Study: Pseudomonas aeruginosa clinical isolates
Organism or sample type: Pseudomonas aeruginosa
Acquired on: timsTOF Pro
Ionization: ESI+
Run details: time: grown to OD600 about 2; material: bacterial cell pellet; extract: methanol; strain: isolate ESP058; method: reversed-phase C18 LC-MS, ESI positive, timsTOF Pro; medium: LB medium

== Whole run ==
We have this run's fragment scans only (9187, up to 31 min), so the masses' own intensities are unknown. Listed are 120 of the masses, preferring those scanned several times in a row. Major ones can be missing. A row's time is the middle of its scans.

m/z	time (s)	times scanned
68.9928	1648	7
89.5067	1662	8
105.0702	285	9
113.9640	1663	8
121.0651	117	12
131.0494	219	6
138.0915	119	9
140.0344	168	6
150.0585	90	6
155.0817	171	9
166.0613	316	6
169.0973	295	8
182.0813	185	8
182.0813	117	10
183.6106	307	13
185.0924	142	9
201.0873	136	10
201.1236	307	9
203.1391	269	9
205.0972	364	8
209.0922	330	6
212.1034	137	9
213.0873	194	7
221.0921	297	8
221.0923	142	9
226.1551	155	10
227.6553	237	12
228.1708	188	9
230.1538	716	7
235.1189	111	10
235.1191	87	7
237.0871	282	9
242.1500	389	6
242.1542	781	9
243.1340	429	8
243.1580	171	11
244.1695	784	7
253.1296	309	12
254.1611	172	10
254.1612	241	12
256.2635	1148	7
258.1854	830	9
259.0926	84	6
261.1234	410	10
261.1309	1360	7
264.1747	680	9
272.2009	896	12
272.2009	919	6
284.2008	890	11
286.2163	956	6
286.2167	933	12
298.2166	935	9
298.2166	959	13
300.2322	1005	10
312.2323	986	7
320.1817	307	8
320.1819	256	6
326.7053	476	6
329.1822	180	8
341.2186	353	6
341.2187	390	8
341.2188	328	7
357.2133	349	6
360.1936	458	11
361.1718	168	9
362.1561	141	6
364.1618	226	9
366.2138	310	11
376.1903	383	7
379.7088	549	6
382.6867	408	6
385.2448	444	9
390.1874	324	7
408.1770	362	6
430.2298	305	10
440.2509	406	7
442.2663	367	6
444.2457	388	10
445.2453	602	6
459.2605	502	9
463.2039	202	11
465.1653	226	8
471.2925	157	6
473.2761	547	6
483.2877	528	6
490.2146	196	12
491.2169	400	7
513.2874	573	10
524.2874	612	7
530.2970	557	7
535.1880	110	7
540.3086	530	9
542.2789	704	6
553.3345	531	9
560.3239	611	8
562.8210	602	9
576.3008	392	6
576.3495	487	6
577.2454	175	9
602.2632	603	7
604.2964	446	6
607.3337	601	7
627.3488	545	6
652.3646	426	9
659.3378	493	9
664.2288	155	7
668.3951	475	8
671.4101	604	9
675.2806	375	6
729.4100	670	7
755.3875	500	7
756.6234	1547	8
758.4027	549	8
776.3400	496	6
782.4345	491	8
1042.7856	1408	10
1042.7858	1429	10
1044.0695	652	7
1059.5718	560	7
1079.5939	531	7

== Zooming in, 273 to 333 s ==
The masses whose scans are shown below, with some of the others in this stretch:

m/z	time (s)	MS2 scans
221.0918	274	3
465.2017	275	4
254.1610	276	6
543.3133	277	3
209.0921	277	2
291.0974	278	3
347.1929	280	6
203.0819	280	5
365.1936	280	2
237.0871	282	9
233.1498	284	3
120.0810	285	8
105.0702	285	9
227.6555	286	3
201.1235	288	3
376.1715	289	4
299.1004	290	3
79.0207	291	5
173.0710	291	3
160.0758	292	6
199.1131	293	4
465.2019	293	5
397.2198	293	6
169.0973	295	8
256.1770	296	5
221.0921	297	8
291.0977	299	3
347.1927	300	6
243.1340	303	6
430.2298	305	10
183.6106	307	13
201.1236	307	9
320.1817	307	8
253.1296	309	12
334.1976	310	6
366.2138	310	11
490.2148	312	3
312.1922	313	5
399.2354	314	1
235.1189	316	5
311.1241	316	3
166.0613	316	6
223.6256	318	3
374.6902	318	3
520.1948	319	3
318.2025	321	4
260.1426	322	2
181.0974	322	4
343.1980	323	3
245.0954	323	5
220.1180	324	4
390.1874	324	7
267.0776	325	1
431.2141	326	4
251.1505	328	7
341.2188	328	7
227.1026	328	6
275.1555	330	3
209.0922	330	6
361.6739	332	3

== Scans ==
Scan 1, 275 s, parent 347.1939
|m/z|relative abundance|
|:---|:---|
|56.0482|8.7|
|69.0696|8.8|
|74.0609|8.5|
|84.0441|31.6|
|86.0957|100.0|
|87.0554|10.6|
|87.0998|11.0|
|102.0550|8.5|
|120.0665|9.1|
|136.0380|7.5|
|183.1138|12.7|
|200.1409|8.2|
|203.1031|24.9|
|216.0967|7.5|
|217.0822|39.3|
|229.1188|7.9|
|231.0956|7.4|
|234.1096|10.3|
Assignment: Assigned product ions: 217.0822 C8H13N2O5+, 203.1031 C8H15N2O4+, 86.0957 C5H12N+, 84.0441 C4H6NO+. [M+H]+ of C14H26N4O6; a weak lead is Ile-Asn-Thr, CCC(C)C(N)C(=O)NC(CC(N)=O)C(=O)NC(C(=O)O)C(C)O or something close to it. Confidence 0.52. Likely class: Polypeptides.
Ranked candidates for C14H26N4O6 [M+H]+: Ile-Asn-Thr, CCC(C)C(N)C(=O)NC(CC(N)=O)C(=O)NC(C(=O)O)C(C)O (0.38); none of these (0.62)

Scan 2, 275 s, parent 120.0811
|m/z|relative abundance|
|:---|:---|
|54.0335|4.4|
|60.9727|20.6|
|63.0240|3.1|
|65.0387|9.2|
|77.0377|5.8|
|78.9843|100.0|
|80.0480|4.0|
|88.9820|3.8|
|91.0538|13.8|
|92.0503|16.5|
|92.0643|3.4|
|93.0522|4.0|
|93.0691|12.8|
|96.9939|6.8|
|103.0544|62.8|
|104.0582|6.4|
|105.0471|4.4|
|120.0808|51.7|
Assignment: Losses from the precursor: NH3 to 103.0544, HCN to 93.0691, C2H4 to 92.0503. Composition C8H10N+; not identified further. This scan alone may not settle the call.

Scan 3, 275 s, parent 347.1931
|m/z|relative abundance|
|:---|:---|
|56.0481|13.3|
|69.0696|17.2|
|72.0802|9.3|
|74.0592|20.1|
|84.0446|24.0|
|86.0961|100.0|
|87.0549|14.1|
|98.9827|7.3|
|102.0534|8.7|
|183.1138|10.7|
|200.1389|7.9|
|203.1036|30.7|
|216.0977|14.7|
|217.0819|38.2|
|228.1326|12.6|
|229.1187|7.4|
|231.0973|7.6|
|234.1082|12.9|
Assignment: Assigned product ions: 217.0819 C8H13N2O5+, 86.0961 C5H12N+. [M+H]+ of C14H26N4O6; a weak lead is Ile-Asn-Thr, CCC(C)C(N)C(=O)NC(CC(N)=O)C(=O)NC(C(=O)O)C(C)O or something close to it. Confidence 0.52. Likely class: Polypeptides.
Ranked candidates for C14H26N4O6 [M+H]+: Ile-Asn-Thr, CCC(C)C(N)C(=O)NC(CC(N)=O)C(=O)NC(C(=O)O)C(C)O (0.42); Leu-Asn-Thr, CC(C)CC(N)C(=O)NC(CC(N)=O)C(=O)NC(C(=O)O)C(C)O (0.07); none of these (0.51)

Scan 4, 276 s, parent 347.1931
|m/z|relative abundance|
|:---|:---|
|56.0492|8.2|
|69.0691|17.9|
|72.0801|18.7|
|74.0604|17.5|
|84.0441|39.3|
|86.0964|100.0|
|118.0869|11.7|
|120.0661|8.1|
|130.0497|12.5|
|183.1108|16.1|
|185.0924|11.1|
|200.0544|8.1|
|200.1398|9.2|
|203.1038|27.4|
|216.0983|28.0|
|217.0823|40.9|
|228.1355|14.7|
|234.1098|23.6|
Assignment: Fragments: 217.0823 C8H13N2O5+, 86.0964 C5H12N+, 84.0441 C4H6NO+. [M+H]+ of C14H26N4O6; a weak lead is Ile-Asn-Thr, CCC(C)C(N)C(=O)NC(CC(N)=O)C(=O)NC(C(=O)O)C(C)O or something close to it. Confidence 0.52. Likely class: Polypeptides.
Ranked candidates for C14H26N4O6 [M+H]+: Ile-Asn-Thr, CCC(C)C(N)C(=O)NC(CC(N)=O)C(=O)NC(C(=O)O)C(C)O (0.38); none of these (0.62)

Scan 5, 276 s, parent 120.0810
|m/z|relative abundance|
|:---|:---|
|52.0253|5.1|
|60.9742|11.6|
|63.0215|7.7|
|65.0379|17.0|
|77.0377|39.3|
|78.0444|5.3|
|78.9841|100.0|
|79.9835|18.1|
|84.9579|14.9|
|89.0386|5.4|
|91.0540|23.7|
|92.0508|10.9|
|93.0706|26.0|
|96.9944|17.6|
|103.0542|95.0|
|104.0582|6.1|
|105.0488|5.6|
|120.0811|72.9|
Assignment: Losses from the precursor: NH3 to 103.0542, HCN to 93.0706, C2H4 to 92.0508. Composition C8H10N+; not identified further. May be an in-source fragment. Confidence 0.98.

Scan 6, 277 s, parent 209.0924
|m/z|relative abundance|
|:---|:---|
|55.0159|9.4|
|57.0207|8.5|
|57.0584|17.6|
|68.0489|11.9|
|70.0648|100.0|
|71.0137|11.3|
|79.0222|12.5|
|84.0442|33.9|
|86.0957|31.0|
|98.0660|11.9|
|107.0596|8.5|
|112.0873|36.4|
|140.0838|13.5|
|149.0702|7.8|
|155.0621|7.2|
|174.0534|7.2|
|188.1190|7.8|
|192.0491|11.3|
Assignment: Ion C10H13N2O3+, likely [M+H]+ of C10H12N2O3; structure open. Confidence 0.72.

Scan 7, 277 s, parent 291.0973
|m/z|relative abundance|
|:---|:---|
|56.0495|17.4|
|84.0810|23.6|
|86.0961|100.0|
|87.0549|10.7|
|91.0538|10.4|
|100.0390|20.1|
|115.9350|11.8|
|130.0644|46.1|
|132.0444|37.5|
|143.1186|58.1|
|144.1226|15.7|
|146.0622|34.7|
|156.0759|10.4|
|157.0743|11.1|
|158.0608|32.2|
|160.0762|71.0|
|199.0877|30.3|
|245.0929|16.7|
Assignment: Losses from the precursor: CH2O2 to 245.0929. Assigned ions: 160.0762 C10H10NO+, 132.0444 C8H6NO+, 130.0644 C9H8N+. Tentative composition C14H15N2O5+. Confidence 0.60.

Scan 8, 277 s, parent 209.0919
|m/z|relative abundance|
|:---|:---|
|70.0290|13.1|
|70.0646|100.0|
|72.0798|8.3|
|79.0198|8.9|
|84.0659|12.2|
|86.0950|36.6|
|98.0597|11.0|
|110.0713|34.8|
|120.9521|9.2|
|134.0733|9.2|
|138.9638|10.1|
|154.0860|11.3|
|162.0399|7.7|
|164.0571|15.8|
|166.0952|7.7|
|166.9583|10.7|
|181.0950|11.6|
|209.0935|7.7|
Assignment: Ion C10H13N2O3+, likely [M+H]+ of C10H12N2O3; structure open. Confidence 0.72.

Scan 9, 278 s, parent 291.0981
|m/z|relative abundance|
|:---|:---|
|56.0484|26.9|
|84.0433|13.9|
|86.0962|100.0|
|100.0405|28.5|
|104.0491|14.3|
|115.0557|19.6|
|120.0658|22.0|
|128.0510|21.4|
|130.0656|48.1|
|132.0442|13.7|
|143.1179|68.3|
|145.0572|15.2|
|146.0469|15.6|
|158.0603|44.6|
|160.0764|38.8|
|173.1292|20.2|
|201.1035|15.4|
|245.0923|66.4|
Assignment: Losses from the precursor: CH2O2 to 245.0923. Tentative composition C14H15N2O5+. This scan alone may not settle the call.

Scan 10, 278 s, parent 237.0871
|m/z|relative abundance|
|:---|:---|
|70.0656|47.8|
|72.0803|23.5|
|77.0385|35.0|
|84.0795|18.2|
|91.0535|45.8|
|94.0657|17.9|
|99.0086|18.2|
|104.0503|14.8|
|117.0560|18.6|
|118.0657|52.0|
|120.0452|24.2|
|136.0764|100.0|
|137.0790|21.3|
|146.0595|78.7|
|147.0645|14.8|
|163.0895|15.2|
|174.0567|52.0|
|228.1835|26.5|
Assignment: Assigned product ions: 146.0595 C9H8NO+, 136.0764 C8H10NO+. [M+H]+ of C11H12N2O4; best candidate, uncertain: Formylkynurenine, NC(CC(=O)c1ccccc1NC=O)C(=O)O. Confidence 0.59.
Ranked candidates for C11H12N2O4 [M+H]+: Formylkynurenine, NC(CC(=O)c1ccccc1NC=O)C(=O)O (0.59); 4-(2-aminophenyl)-2-formamido-4-oxobutanoic acid, Nc1ccccc1C(=O)CC(NC=O)C(=O)O (0.10); none of these (0.31)

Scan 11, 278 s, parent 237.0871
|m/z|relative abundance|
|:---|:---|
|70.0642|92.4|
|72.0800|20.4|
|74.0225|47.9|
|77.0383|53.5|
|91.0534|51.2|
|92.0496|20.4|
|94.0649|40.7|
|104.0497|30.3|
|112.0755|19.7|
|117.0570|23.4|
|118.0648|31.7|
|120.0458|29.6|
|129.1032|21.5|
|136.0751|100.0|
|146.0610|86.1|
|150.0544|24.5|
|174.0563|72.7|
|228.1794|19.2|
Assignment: Assigned product ions: 146.0610 C9H8NO+, 136.0751 C8H10NO+, 118.0648 C8H8N+, 94.0649 C6H8N+, 91.0534 C7H7+, 77.0383 C6H5+. [M+H]+ of C11H12N2O4; best candidate, uncertain: Formylkynurenine, NC(CC(=O)c1ccccc1NC=O)C(=O)O. Confidence 0.59.
Ranked candidates for C11H12N2O4 [M+H]+: Formylkynurenine, NC(CC(=O)c1ccccc1NC=O)C(=O)O (0.59); 4-(2-aminophenyl)-2-formamido-4-oxobutanoic acid, Nc1ccccc1C(=O)CC(NC=O)C(=O)O (0.10); none of these (0.31)

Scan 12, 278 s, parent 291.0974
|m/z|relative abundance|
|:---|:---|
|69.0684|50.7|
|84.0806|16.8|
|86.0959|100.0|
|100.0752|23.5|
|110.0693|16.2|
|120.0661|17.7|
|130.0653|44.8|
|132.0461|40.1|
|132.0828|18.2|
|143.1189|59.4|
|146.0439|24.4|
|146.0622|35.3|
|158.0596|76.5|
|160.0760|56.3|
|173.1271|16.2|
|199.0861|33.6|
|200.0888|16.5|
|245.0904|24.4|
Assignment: Assigned ions: 199.0861 C12H11N2O+, 160.0760 C10H10NO+, 158.0596 C10H8NO+, 130.0653 C9H8N+, 120.0661 C4H10NO3+, 100.0752 C5H10NO+. Tentative composition C14H15N2O5+.

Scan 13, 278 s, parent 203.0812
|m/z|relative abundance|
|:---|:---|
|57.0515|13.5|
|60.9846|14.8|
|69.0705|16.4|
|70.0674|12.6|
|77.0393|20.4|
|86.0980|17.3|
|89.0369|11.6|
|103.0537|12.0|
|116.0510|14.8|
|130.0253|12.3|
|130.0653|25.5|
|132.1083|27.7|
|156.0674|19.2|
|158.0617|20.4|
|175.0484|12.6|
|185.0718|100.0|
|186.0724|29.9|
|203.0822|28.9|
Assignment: Losses from the precursor: H2O to 185.0718. Assigned ions: 185.0718 C11H9N2O+, 130.0653 C9H8N+, 77.0393 C6H5+. [M+H]+ of C11H10N2O2; best candidate, uncertain: Vasicinone, O=c1c2ccccc2nc2n1CCC2O.

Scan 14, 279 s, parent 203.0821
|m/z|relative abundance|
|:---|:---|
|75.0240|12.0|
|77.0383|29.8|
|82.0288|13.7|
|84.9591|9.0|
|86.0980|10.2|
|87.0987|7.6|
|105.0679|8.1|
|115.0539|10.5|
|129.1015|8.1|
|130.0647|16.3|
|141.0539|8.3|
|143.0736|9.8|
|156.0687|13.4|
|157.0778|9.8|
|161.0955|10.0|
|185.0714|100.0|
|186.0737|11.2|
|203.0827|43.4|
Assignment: Losses from the precursor: H2O to 185.0714. Peaks explained: 185.0714 C11H9N2O+, 130.0647 C9H8N+, 82.0288 C4H4NO+, 77.0383 C6H5+. [M+H]+ of C11H10N2O2; best candidate, uncertain: Vasicinone, O=c1c2ccccc2nc2n1CCC2O. Confidence 0.61.
Ranked candidates for C11H10N2O2 [M+H]+: Vasicinone, O=c1c2ccccc2nc2n1CCC2O (0.61); none of these (0.39)

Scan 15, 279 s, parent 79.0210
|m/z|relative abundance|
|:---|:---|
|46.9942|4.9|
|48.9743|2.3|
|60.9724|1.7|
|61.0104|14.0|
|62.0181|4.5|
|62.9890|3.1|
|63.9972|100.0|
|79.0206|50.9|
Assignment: Losses from the precursor: H2O to 61.0104. Assigned ions: 61.0104 C2H5S+, 46.9942 CH3S+. [M+H]+ of C2H6OS, probably Dimethyl sulfoxide, C[S+](C)[O-]. Confidence 0.78.
Ranked candidates for C2H6OS [M+H]+: Dimethyl sulfoxide, C[S+](C)[O-] (0.78); none of these (0.22)

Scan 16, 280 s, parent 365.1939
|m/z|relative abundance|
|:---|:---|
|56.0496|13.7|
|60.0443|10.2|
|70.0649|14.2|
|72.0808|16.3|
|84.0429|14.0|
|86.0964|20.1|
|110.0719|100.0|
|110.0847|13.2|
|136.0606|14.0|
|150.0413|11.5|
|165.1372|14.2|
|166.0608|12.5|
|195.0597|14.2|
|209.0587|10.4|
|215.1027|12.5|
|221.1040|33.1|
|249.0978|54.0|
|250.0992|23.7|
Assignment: Assigned product ions: 249.0978 C11H13N4O3+, 221.1040 C10H13N4O2+, 110.0719 C5H8N3+, 86.0964 C5H12N+. Tentative composition C16H25N6O4+. Confidence 0.58.
Ranked candidates for C16H24N6O4 [M+H]+: CC(C)C(NC(=O)C(Cc1cnc[nH]1)NC(=O)C1CCC(=O)N1)C(N)=O (0.18); none of these (0.82)

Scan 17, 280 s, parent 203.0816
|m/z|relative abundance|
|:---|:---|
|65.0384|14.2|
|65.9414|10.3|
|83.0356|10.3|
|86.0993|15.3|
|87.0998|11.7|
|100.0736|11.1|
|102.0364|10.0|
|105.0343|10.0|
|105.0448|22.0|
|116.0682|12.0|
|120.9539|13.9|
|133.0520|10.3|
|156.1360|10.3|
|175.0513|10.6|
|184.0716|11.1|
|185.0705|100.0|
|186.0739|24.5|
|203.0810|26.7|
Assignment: Losses from the precursor: H2O to 185.0705, C2H4 to 175.0513. Fragments: 185.0705 C11H9N2O+, 175.0513 C9H7N2O2+, 105.0448 C6H5N2+, 65.0384 C5H5+. [M+H]+ of C11H10N2O2; best candidate, uncertain: Vasicinone, O=c1c2ccccc2nc2n1CCC2O. Confidence 0.61.
Ranked candidates for C11H10N2O2 [M+H]+: Vasicinone, O=c1c2ccccc2nc2n1CCC2O (0.61); none of these (0.39)

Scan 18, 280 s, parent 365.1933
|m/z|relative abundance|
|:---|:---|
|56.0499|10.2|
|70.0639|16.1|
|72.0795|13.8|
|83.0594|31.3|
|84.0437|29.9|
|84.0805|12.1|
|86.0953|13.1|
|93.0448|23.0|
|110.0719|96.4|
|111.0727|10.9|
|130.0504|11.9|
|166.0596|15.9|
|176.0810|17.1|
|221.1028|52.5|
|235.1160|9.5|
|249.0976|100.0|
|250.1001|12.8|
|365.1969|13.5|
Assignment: Fragment formulas: 249.0976 C11H13N4O3+, 221.1028 C10H13N4O2+, 110.0719 C5H8N3+. Ion C16H25N6O4+, likely [M+H]+ of C16H24N6O4; structure open. Confidence 0.82.
Ranked candidates for C16H24N6O4 [M+H]+: CC(C)C(NC(=O)C(Cc1cnc[nH]1)NC(=O)C1CCC(=O)N1)C(N)=O (0.20); CCCC(NC(=O)C(Cc1cnc[nH]1)NC(=O)C1CCC(=O)N1)C(N)=O (0.04); NC(O)C1CCCN1C(=O)C(Cc1cnc[nH]1)NC(=O)C1CCC(=O)N1 (0.03); none of these (0.73)

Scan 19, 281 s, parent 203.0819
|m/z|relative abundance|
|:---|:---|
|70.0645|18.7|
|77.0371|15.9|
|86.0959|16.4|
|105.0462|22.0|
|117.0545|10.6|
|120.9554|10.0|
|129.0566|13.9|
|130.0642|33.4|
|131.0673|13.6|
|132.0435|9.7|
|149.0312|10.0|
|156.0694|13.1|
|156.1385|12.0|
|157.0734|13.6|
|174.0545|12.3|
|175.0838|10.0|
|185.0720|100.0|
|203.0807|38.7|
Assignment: Losses from the precursor: H2O to 185.0720. Fragment formulas: 185.0720 C11H9N2O+, 174.0545 C10H8NO2+, 132.0435 C8H6NO+. Ion C11H11N2O2+, likely [M+H]+ of C11H10N2O2; structure open.

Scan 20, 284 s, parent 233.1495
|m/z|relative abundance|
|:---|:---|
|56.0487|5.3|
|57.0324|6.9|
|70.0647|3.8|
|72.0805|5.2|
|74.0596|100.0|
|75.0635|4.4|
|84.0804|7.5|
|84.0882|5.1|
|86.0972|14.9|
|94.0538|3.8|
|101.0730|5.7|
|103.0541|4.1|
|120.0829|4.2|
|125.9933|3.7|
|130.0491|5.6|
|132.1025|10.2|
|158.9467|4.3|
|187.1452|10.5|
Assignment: Losses from the precursor: CH2O2 to 187.1452. Peaks explained: 86.0972 C5H12N+, 74.0596 C3H8NO+. Ion C10H21N2O4+, likely [M+H]+ of C10H20N2O4; structure open. Confidence 0.92. Likely class: Carboxylic acids and derivatives.

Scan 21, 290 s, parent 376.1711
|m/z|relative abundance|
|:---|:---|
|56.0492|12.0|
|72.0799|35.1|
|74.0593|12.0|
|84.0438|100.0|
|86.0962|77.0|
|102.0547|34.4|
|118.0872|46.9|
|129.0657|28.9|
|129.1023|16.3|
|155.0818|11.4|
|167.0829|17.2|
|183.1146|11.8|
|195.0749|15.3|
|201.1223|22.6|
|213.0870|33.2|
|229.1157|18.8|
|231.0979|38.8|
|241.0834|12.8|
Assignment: Ion C15H26N3O8+, likely [M+H]+ of C15H25N3O8; structure open. Confidence 0.95.

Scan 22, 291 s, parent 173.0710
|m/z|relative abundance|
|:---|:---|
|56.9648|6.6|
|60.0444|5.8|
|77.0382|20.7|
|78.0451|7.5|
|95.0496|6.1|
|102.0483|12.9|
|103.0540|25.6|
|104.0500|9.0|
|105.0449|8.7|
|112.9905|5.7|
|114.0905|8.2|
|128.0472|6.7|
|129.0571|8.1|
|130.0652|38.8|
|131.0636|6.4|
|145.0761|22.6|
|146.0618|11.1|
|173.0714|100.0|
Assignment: Ion C10H9N2O+, likely [M+H]+ of C10H8N2O; structure open. Confidence 0.90. Likely class: Quinolines and derivatives.
Ranked candidates for C10H8N2O [M+H]+: quinoline-4-carboxamide, NC(=O)c1ccnc2ccccc12 (0.47); none of these (0.53)

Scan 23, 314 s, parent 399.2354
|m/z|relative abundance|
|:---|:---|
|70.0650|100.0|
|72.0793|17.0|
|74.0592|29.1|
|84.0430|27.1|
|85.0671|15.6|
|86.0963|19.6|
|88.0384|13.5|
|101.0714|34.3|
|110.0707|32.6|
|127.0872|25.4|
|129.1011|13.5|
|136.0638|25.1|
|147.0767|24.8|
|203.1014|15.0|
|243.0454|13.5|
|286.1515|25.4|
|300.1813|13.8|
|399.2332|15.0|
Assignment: By mass alone: 147.0767 C5H11N2O3+, 127.0872 C6H11N2O+, 110.0707 C5H8N3+, 101.0714 C4H9N2O+, 70.0650 C4H8N+. Possible markers: 110.0707 (histidine immonium), 70.0650 (proline immonium). No confident formula. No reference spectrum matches.

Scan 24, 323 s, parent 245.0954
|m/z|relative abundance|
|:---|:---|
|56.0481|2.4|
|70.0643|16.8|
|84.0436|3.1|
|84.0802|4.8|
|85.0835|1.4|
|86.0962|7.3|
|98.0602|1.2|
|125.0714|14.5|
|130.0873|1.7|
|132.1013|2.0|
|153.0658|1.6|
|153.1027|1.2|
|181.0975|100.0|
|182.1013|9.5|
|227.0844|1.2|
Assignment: Fragments: 181.0975 C9H13N2O2+, 125.0714 C6H9N2O+, 70.0643 C4H8N+. [M+H]+ of C10H16N2O3S; a weak lead is Cyclo(L-Pro-OMet), C[S+]([O-])CCC1NC(=O)C2CCCN2C1=O or something close to it. Confidence 0.65. Likely class: Carboxylic acids and derivatives.

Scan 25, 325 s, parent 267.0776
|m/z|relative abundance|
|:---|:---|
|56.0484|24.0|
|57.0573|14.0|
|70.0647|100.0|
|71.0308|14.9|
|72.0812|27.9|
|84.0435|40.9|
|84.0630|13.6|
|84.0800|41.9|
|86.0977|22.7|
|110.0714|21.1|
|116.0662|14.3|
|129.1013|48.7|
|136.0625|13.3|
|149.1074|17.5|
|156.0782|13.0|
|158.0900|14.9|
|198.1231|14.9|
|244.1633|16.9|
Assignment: Elutes with scan 24, and the two masses fit one molecule, C10H16N2O3S, as [M+H]+ there and [M+Na]+ here. That would make the ion C10H16N2NaO3S+.

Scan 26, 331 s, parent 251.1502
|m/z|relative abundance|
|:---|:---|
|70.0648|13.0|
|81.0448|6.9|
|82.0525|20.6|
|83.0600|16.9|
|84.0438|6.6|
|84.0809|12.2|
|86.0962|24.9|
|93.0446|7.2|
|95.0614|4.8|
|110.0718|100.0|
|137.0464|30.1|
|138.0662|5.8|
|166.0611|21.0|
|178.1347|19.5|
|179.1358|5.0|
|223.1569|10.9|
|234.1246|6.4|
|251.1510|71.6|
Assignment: Fragments: 178.1347 C10H16N3+, 166.0611 C7H8N3O2+, 137.0464 C5H5N4O+, 110.0718 C5H8N3+, 86.0962 C5H12N+, 83.0600 C4H7N2+. Composition C12H19N4O2+; not identified further. Confidence 1.00. Likely class: Carboxylic acids and derivatives.

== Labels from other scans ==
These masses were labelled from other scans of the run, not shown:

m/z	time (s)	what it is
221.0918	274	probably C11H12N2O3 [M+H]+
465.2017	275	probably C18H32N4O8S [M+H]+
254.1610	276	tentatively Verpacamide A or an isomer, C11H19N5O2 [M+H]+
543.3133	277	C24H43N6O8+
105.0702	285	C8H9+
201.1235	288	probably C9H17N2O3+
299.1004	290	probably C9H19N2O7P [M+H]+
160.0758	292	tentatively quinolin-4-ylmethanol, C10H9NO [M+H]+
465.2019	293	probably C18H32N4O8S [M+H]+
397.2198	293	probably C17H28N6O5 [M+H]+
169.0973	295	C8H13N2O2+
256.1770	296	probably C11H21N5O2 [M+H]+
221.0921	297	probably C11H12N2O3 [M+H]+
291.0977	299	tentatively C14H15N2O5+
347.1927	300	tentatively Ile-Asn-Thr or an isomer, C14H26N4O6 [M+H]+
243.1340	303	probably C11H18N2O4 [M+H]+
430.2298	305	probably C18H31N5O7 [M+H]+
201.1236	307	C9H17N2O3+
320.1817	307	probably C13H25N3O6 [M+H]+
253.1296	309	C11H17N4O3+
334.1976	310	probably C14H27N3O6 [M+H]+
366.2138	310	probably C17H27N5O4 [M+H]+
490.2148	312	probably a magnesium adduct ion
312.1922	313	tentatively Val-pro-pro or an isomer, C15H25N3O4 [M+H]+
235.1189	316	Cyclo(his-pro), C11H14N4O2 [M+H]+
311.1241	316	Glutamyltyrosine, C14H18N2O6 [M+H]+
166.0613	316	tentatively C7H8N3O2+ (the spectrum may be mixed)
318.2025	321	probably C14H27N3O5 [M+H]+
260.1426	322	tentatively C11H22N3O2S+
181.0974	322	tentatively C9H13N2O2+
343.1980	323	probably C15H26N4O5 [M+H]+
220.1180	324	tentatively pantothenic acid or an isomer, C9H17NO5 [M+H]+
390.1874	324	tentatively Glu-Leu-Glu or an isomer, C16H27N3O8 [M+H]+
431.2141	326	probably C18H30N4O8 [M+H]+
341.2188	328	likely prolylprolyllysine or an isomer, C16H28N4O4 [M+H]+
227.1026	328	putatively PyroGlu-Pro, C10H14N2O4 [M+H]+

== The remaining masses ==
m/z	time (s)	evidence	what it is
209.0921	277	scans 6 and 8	probably C10H12N2O3 [M+H]+
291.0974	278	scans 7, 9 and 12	tentatively C14H15N2O5+
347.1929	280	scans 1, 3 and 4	tentatively Ile-Asn-Thr or an isomer, C14H26N4O6 [M+H]+
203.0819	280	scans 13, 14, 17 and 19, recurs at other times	tentatively Vasicinone, C11H10N2O2 [M+H]+ (perhaps background, or a peak's tail)
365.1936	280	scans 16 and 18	probably C16H24N6O4 [M+H]+
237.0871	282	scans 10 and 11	tentatively Formylkynurenine, C11H12N2O4 [M+H]+
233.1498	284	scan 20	probably C10H20N2O4 [M+H]+
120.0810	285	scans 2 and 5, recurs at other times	probably C8H10N+ (perhaps background, or a peak's tail)
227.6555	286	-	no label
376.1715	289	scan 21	probably C15H25N3O8 [M+H]+
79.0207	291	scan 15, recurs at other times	likely Dimethyl sulfoxide, C2H6OS [M+H]+, usually a lab contaminant (perhaps background, or a peak's tail)
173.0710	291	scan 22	probably C10H8N2O [M+H]+
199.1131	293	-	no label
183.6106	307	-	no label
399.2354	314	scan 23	no label
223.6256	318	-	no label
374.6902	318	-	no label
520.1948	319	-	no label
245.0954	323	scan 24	tentatively Cyclo(L-Pro-OMet) or an isomer, C10H16N2O3S [M+H]+
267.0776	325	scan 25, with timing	probably [M+Na]+ of the molecule that gives 245.0954 (tentatively Cyclo(L-Pro-OMet) or an isomer)
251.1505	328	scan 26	C12H19N4O2+
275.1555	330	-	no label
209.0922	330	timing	probably [M+H-H2O]+ of the molecule that gives 227.1026 (putatively PyroGlu-Pro)
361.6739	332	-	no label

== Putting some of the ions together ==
- At 323 s, 2 masses probably come from one molecule, tentatively Cyclo(L-Pro-OMet) or an isomer (C10H16N2O3S): 245.0954 [M+H]+ and 267.0776 [M+Na]+.
- At 328 s, 2 masses probably come from one molecule, putatively PyroGlu-Pro (C10H14N2O4): 227.1026 [M+H]+ and 209.0922 [M+H-H2O]+.